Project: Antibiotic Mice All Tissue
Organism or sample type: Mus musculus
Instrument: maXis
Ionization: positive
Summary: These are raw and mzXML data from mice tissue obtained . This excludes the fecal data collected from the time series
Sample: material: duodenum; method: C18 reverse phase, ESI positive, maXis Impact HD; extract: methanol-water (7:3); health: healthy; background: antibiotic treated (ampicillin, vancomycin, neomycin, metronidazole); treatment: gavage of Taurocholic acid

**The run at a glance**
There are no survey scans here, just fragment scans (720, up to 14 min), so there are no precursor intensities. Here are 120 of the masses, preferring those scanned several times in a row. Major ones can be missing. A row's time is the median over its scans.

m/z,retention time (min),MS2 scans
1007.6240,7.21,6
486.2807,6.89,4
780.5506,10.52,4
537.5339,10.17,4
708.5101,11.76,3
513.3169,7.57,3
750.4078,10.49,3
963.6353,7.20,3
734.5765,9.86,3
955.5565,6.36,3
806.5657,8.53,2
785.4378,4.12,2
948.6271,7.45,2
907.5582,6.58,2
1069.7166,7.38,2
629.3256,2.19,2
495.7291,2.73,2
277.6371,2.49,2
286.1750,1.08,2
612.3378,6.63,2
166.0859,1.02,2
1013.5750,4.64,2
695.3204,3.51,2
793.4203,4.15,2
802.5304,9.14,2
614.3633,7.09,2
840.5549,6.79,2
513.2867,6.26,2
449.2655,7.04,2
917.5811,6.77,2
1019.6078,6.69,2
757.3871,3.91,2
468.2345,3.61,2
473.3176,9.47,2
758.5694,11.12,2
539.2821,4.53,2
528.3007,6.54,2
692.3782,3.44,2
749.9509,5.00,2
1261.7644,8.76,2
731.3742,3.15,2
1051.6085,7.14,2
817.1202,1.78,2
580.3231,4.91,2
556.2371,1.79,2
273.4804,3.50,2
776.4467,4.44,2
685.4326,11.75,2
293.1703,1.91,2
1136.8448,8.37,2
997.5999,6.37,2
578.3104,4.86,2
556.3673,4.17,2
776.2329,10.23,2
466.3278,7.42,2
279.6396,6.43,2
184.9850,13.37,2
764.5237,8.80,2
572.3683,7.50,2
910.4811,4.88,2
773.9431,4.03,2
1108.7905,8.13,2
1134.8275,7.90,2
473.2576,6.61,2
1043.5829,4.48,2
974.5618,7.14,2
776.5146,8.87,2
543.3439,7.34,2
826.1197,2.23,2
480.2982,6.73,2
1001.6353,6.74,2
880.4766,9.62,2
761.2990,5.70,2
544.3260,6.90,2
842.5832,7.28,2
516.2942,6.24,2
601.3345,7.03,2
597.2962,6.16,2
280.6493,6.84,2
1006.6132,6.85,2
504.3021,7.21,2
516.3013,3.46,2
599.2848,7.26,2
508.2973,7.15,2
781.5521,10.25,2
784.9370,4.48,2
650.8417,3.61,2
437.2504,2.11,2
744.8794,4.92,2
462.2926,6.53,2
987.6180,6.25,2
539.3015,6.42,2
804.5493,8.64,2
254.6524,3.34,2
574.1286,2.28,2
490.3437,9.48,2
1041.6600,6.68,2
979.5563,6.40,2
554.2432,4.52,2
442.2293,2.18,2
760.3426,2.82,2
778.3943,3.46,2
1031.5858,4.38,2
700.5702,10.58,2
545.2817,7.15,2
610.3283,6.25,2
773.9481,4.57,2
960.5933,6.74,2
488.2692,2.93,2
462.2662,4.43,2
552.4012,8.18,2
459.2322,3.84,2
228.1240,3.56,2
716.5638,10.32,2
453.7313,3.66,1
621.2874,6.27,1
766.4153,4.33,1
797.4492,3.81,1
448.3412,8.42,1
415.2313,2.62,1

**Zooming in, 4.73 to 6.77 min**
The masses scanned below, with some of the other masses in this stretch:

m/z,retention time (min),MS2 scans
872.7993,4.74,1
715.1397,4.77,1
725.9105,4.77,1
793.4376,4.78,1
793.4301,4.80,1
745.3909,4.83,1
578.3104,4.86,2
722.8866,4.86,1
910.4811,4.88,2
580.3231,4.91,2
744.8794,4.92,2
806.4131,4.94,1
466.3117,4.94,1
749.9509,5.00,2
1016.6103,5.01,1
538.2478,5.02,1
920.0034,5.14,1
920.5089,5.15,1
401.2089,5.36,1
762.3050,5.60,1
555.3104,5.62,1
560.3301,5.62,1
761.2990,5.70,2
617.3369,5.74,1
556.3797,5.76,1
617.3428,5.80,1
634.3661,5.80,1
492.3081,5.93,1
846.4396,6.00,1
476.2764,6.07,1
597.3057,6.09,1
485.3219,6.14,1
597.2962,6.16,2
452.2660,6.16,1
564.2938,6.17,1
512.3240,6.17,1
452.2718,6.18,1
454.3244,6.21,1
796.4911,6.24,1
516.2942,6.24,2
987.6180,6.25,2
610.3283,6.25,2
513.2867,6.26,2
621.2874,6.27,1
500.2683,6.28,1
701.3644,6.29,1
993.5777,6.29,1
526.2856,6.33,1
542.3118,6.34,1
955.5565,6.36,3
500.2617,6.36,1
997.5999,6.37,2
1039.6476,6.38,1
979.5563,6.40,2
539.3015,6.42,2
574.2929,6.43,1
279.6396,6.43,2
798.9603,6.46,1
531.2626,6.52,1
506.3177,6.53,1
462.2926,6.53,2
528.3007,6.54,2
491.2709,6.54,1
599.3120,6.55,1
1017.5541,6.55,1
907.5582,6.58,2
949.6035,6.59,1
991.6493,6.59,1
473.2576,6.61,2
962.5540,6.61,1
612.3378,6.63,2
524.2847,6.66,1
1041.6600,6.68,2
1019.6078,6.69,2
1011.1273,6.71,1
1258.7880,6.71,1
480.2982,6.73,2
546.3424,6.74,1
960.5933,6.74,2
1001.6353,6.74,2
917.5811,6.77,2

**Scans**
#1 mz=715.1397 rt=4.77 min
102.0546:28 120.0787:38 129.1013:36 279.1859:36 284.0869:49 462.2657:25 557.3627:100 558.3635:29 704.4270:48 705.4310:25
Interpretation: Fragments with one fitting formula: 102.0546 C4H8NO2+. No formula scored well. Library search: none.

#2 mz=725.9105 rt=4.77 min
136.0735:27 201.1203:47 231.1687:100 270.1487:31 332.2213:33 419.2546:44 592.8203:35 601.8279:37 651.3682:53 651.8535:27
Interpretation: No formula scored well. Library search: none.

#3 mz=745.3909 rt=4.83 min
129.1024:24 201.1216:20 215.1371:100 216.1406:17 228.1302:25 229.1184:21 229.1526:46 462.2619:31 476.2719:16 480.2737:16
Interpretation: Fragments with one fitting formula: 129.1024 C6H13N2O+. No formula scored well. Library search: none.

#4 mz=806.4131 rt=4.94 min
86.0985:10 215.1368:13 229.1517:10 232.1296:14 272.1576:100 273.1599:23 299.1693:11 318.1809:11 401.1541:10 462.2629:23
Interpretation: No formula scored well. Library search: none.

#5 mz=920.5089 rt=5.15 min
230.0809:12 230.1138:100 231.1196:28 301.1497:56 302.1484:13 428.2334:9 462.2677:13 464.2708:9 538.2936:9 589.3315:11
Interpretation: No formula scored well. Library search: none.

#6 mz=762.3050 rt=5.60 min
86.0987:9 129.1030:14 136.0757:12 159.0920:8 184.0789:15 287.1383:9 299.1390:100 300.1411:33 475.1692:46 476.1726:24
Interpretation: Fragments with one fitting formula: 136.0757 C8H10NO+. No formula scored well. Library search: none.

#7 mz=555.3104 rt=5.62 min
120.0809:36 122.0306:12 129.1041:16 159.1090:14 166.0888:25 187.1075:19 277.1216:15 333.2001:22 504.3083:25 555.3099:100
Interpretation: Fragments with one fitting formula: 120.0809 C8H10N+. No formula scored well. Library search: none.

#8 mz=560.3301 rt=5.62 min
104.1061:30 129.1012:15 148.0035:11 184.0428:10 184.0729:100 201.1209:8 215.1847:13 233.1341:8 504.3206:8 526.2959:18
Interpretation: Tentatively the lipid PC 20:3 (C28H50NO8P, [M+H]+). Confidence 0.56.
Assigned peaks: 104.1061 C5H14NO+; 184.0729 C5H15NO4P+

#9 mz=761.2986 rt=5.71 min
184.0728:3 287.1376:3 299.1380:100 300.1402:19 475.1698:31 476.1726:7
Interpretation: Tentatively Bilirubin glucuronide, C=CC1=C(C)C(=Cc2[nH]c(Cc3[nH]c(C=C4NC(=O)C(C)=C4C=C)c(C)c3CCC(=O)O)c(CCC(=O)OC3OC(C(=O)O)C(O)C(O)C3O)c2C)NC1=O or a related isomer (C39H44N4O12, [M+H]+). Confidence 0.53. Class: Tetrapyrroles and derivatives.
Assigned peaks: 299.1380 C17H19N2O3+; 475.1698 C23H27N2O9+
Structure candidates for C39H44N4O12 [M+H]+, most likely first: Bilirubin glucuronide, C=CC1=C(C)C(=Cc2[nH]c(Cc3[nH]c(C=C4NC(=O)C(C)=C4C=C)c(C)c3CCC(=O)O)c(CCC(=O)OC3OC(C(=O)O)C(O)C(O)C3O)c2C)NC1=O: 23%; mono(glucosyluronic acid)bilirubin, C=CC1=C(C)C(=Cc2[nH]c(Cc3[nH]c(C=C4NC(=O)C(C)=C4C=C)c(C)c3CCC(=O)OC3OC(C(=O)O)C(O)C(O)C3O)c(CCC(=O)O)c2C)NC1=O: 21%; C=CC1=C(C)C(=Cc2[nH]c(Cc3[nH]c(C=C4NC(=O)C(C)=C4C=C)c(C)c3CCC(=O)O)c(CCC(=O)OC3C(O)C(O)OC(C(=O)O)C3O)c2C)NC1=O: 3%; C=CC1=C(C)C(=Cc2[nH]c(Cc3[nH]c(C=C4NC(=O)C(C)=C4C=C)c(C)c3CCC(=O)O)c(CCC(=O)OC3C(O)OC(C(=O)O)C(O)C3O)c2C)NC1=O: 3%; something else: 50%

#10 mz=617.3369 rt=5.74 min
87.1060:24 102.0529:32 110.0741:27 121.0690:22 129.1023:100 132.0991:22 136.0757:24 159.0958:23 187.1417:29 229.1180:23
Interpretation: Fragments with one fitting formula: 136.0757 C8H10NO+, 129.1023 C6H13N2O+. No formula scored well. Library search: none.

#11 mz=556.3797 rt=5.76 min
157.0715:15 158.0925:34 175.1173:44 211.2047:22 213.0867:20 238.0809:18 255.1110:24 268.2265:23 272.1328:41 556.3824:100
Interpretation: No formula scored well. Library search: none.

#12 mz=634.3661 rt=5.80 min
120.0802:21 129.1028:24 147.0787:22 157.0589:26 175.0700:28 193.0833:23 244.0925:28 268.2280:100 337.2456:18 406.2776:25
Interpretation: Fragments with one fitting formula: 129.1028 C6H13N2O+, 120.0802 C8H10N+. No formula scored well. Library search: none.

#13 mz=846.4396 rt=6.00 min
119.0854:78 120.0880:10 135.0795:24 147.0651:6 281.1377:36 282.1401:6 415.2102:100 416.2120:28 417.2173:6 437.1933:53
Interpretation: Ion formula probably C48H64NO12+. This ion alone may not settle the call. Confidence 0.73.
Assigned peaks: 119.0854 C9H11+; 135.0795 C9H11O+; 147.0651 C6H11O4+; 281.1377 C15H21O5+; 415.2102 C24H31O6+; 437.1933 C26H29O6+

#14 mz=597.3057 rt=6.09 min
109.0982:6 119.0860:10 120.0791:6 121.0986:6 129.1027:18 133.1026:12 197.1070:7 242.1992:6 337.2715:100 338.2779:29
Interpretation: Fragments with one fitting formula: 129.1027 C6H13N2O+, 119.0860 C9H11+. No formula scored well. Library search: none.

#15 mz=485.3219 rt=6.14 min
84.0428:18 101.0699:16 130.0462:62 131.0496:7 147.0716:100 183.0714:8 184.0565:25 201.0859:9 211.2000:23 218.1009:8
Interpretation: Ion formula probably C25H45N2O7+. Some main peaks are unassigned, so the spectrum may be mixed.

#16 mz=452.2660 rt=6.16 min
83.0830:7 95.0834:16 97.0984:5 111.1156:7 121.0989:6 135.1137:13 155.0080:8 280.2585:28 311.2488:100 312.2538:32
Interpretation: Neutral losses: C2H8NO4P to 311.2488. Fragments with one fitting formula: 111.1156 C8H15+. No formula scored well. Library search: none.

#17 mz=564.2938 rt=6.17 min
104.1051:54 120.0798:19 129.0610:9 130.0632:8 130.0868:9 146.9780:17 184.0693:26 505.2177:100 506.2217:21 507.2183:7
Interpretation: Neutral losses: C3H9N to 505.2177. Fragments with one fitting formula: 130.0868 C6H12NO2+, 120.0798 C8H10N+. No formula scored well. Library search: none.

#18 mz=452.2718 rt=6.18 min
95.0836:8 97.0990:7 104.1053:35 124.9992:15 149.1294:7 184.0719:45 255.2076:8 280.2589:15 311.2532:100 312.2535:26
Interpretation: Neutral losses: C2H8NO4P to 311.2532. No formula scored well. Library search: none.

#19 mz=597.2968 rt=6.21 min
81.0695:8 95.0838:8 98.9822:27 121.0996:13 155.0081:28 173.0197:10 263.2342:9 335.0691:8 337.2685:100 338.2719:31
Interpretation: Fragments with one fitting formula: 81.0695 C6H9+. No formula scored well. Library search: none.

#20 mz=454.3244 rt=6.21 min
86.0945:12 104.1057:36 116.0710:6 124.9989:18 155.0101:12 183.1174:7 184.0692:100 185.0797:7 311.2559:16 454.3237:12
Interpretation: The ion is C22H49NO6P+. Some main peaks are unassigned, so the spectrum may be mixed.

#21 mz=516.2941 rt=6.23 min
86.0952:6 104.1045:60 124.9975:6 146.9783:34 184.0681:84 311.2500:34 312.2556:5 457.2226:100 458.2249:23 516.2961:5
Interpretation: Neutral losses: C3H9N to 457.2226. Fragments with one fitting formula: 86.0952 C5H12N+. No formula scored well. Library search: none.

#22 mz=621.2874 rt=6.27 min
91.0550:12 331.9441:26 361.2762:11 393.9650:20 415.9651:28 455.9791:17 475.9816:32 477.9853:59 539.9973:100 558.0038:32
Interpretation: Fragments with one fitting formula: 91.0550 C7H7+. No formula scored well. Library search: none.

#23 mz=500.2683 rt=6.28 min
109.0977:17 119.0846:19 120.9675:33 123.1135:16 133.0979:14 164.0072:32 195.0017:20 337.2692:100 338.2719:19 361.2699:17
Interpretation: Fragments with one fitting formula: 119.0846 C9H11+. No formula scored well. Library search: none.

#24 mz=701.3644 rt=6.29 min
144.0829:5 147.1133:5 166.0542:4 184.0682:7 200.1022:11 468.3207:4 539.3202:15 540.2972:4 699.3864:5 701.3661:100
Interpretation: No formula scored well. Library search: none.

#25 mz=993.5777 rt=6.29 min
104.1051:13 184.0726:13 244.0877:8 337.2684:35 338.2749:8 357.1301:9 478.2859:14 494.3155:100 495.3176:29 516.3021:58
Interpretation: No formula scored well. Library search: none.

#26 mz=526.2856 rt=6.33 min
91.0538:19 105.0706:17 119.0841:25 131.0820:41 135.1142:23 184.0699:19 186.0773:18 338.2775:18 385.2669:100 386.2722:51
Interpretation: Neutral losses: C2H8NO4P to 385.2669. Fragments with one fitting formula: 105.0706 C8H9+, 91.0538 C7H7+. No formula scored well. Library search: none.

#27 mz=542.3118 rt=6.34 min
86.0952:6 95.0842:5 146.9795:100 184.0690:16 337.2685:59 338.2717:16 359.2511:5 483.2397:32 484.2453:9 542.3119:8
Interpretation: Neutral losses: C3H9N to 483.2397. Fragments with one fitting formula: 86.0952 C5H12N+. No formula scored well. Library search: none.

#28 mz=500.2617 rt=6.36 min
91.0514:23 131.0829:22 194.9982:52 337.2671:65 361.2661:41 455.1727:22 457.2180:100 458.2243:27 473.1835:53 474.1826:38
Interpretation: No formula scored well. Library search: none.

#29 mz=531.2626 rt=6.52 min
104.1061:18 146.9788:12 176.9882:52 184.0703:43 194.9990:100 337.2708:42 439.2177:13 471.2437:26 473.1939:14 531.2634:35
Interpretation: Neutral losses: C2H4O2 to 471.2437. Fragments with one fitting formula: 104.1061 C5H14NO+. No formula scored well. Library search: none.

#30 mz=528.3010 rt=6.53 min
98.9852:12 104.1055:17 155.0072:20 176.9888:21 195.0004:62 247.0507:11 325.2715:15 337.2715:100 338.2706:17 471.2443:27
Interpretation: Ion formula probably C25H48NNaO7P+. This ion alone may not settle the call. Confidence 0.66.
Assigned peaks: 471.2443 C22H41NaO7P+ (C3H7N lost)

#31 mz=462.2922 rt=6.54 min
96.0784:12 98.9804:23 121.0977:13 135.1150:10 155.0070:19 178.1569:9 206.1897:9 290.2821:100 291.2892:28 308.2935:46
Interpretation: No formula scored well. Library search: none.

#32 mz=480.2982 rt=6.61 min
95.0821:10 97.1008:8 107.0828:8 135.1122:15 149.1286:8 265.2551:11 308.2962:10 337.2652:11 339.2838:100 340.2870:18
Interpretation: Fragments with one fitting formula: 135.1122 C5H15N2O2+, 97.1008 C7H13+. No formula scored well. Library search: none.

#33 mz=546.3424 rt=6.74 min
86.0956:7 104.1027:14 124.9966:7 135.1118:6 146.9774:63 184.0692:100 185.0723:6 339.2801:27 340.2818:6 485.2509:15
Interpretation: Fragments with one fitting formula: 135.1118 C5H15N2O2+, 86.0956 C5H12N+. No formula scored well. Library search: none.

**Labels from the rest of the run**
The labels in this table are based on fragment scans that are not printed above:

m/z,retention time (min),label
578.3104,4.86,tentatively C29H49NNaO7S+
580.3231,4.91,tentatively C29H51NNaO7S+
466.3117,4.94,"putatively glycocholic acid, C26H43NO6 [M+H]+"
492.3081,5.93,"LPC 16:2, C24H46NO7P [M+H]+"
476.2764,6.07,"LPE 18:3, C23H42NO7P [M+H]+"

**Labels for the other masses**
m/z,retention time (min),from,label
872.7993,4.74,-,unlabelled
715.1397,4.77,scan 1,unlabelled
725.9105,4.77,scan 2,unlabelled
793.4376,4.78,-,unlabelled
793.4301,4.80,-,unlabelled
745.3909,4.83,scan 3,unlabelled
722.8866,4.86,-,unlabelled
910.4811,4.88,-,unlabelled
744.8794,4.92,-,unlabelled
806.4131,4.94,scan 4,unlabelled
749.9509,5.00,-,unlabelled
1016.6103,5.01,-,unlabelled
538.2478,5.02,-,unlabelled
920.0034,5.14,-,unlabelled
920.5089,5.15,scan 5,unlabelled
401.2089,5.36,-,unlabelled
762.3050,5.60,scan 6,unlabelled
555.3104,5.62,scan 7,unlabelled
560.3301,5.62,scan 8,"tentatively PC 20:3, C28H50NO8P [M+H]+"
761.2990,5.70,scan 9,"tentatively Bilirubin glucuronide or an isomer, C39H44N4O12 [M+H]+"
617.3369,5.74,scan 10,unlabelled
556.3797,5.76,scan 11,unlabelled
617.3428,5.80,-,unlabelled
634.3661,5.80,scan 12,unlabelled
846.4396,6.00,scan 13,tentatively C48H64NO12+
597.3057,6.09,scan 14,unlabelled
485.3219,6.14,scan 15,tentatively C25H45N2O7+ (the spectrum may be mixed)
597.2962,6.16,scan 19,unlabelled
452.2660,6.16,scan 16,unlabelled
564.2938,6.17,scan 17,unlabelled
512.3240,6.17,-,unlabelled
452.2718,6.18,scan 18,unlabelled
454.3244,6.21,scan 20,probably C22H49NO6P+ (the spectrum may be mixed)
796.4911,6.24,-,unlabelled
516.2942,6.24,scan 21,unlabelled
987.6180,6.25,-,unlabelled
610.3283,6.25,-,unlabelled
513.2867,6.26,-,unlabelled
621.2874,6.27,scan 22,unlabelled
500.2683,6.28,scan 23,unlabelled
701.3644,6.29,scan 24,unlabelled
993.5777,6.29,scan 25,unlabelled
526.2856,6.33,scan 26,unlabelled
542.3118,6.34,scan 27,unlabelled
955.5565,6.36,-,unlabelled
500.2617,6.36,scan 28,unlabelled
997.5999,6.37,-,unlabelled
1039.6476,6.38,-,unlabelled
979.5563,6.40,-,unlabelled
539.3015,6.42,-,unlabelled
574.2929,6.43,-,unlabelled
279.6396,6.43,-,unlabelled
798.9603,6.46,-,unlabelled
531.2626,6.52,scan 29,unlabelled
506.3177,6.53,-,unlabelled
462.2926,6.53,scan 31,unlabelled
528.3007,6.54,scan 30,tentatively C25H48NNaO7P+
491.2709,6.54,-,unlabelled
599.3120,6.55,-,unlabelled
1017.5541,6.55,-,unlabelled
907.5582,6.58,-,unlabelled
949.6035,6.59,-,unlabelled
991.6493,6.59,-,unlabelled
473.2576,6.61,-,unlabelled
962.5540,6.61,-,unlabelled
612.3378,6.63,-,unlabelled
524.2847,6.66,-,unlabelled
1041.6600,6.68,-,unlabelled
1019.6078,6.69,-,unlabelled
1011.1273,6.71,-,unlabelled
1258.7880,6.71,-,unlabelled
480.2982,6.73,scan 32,unlabelled
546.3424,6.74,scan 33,unlabelled
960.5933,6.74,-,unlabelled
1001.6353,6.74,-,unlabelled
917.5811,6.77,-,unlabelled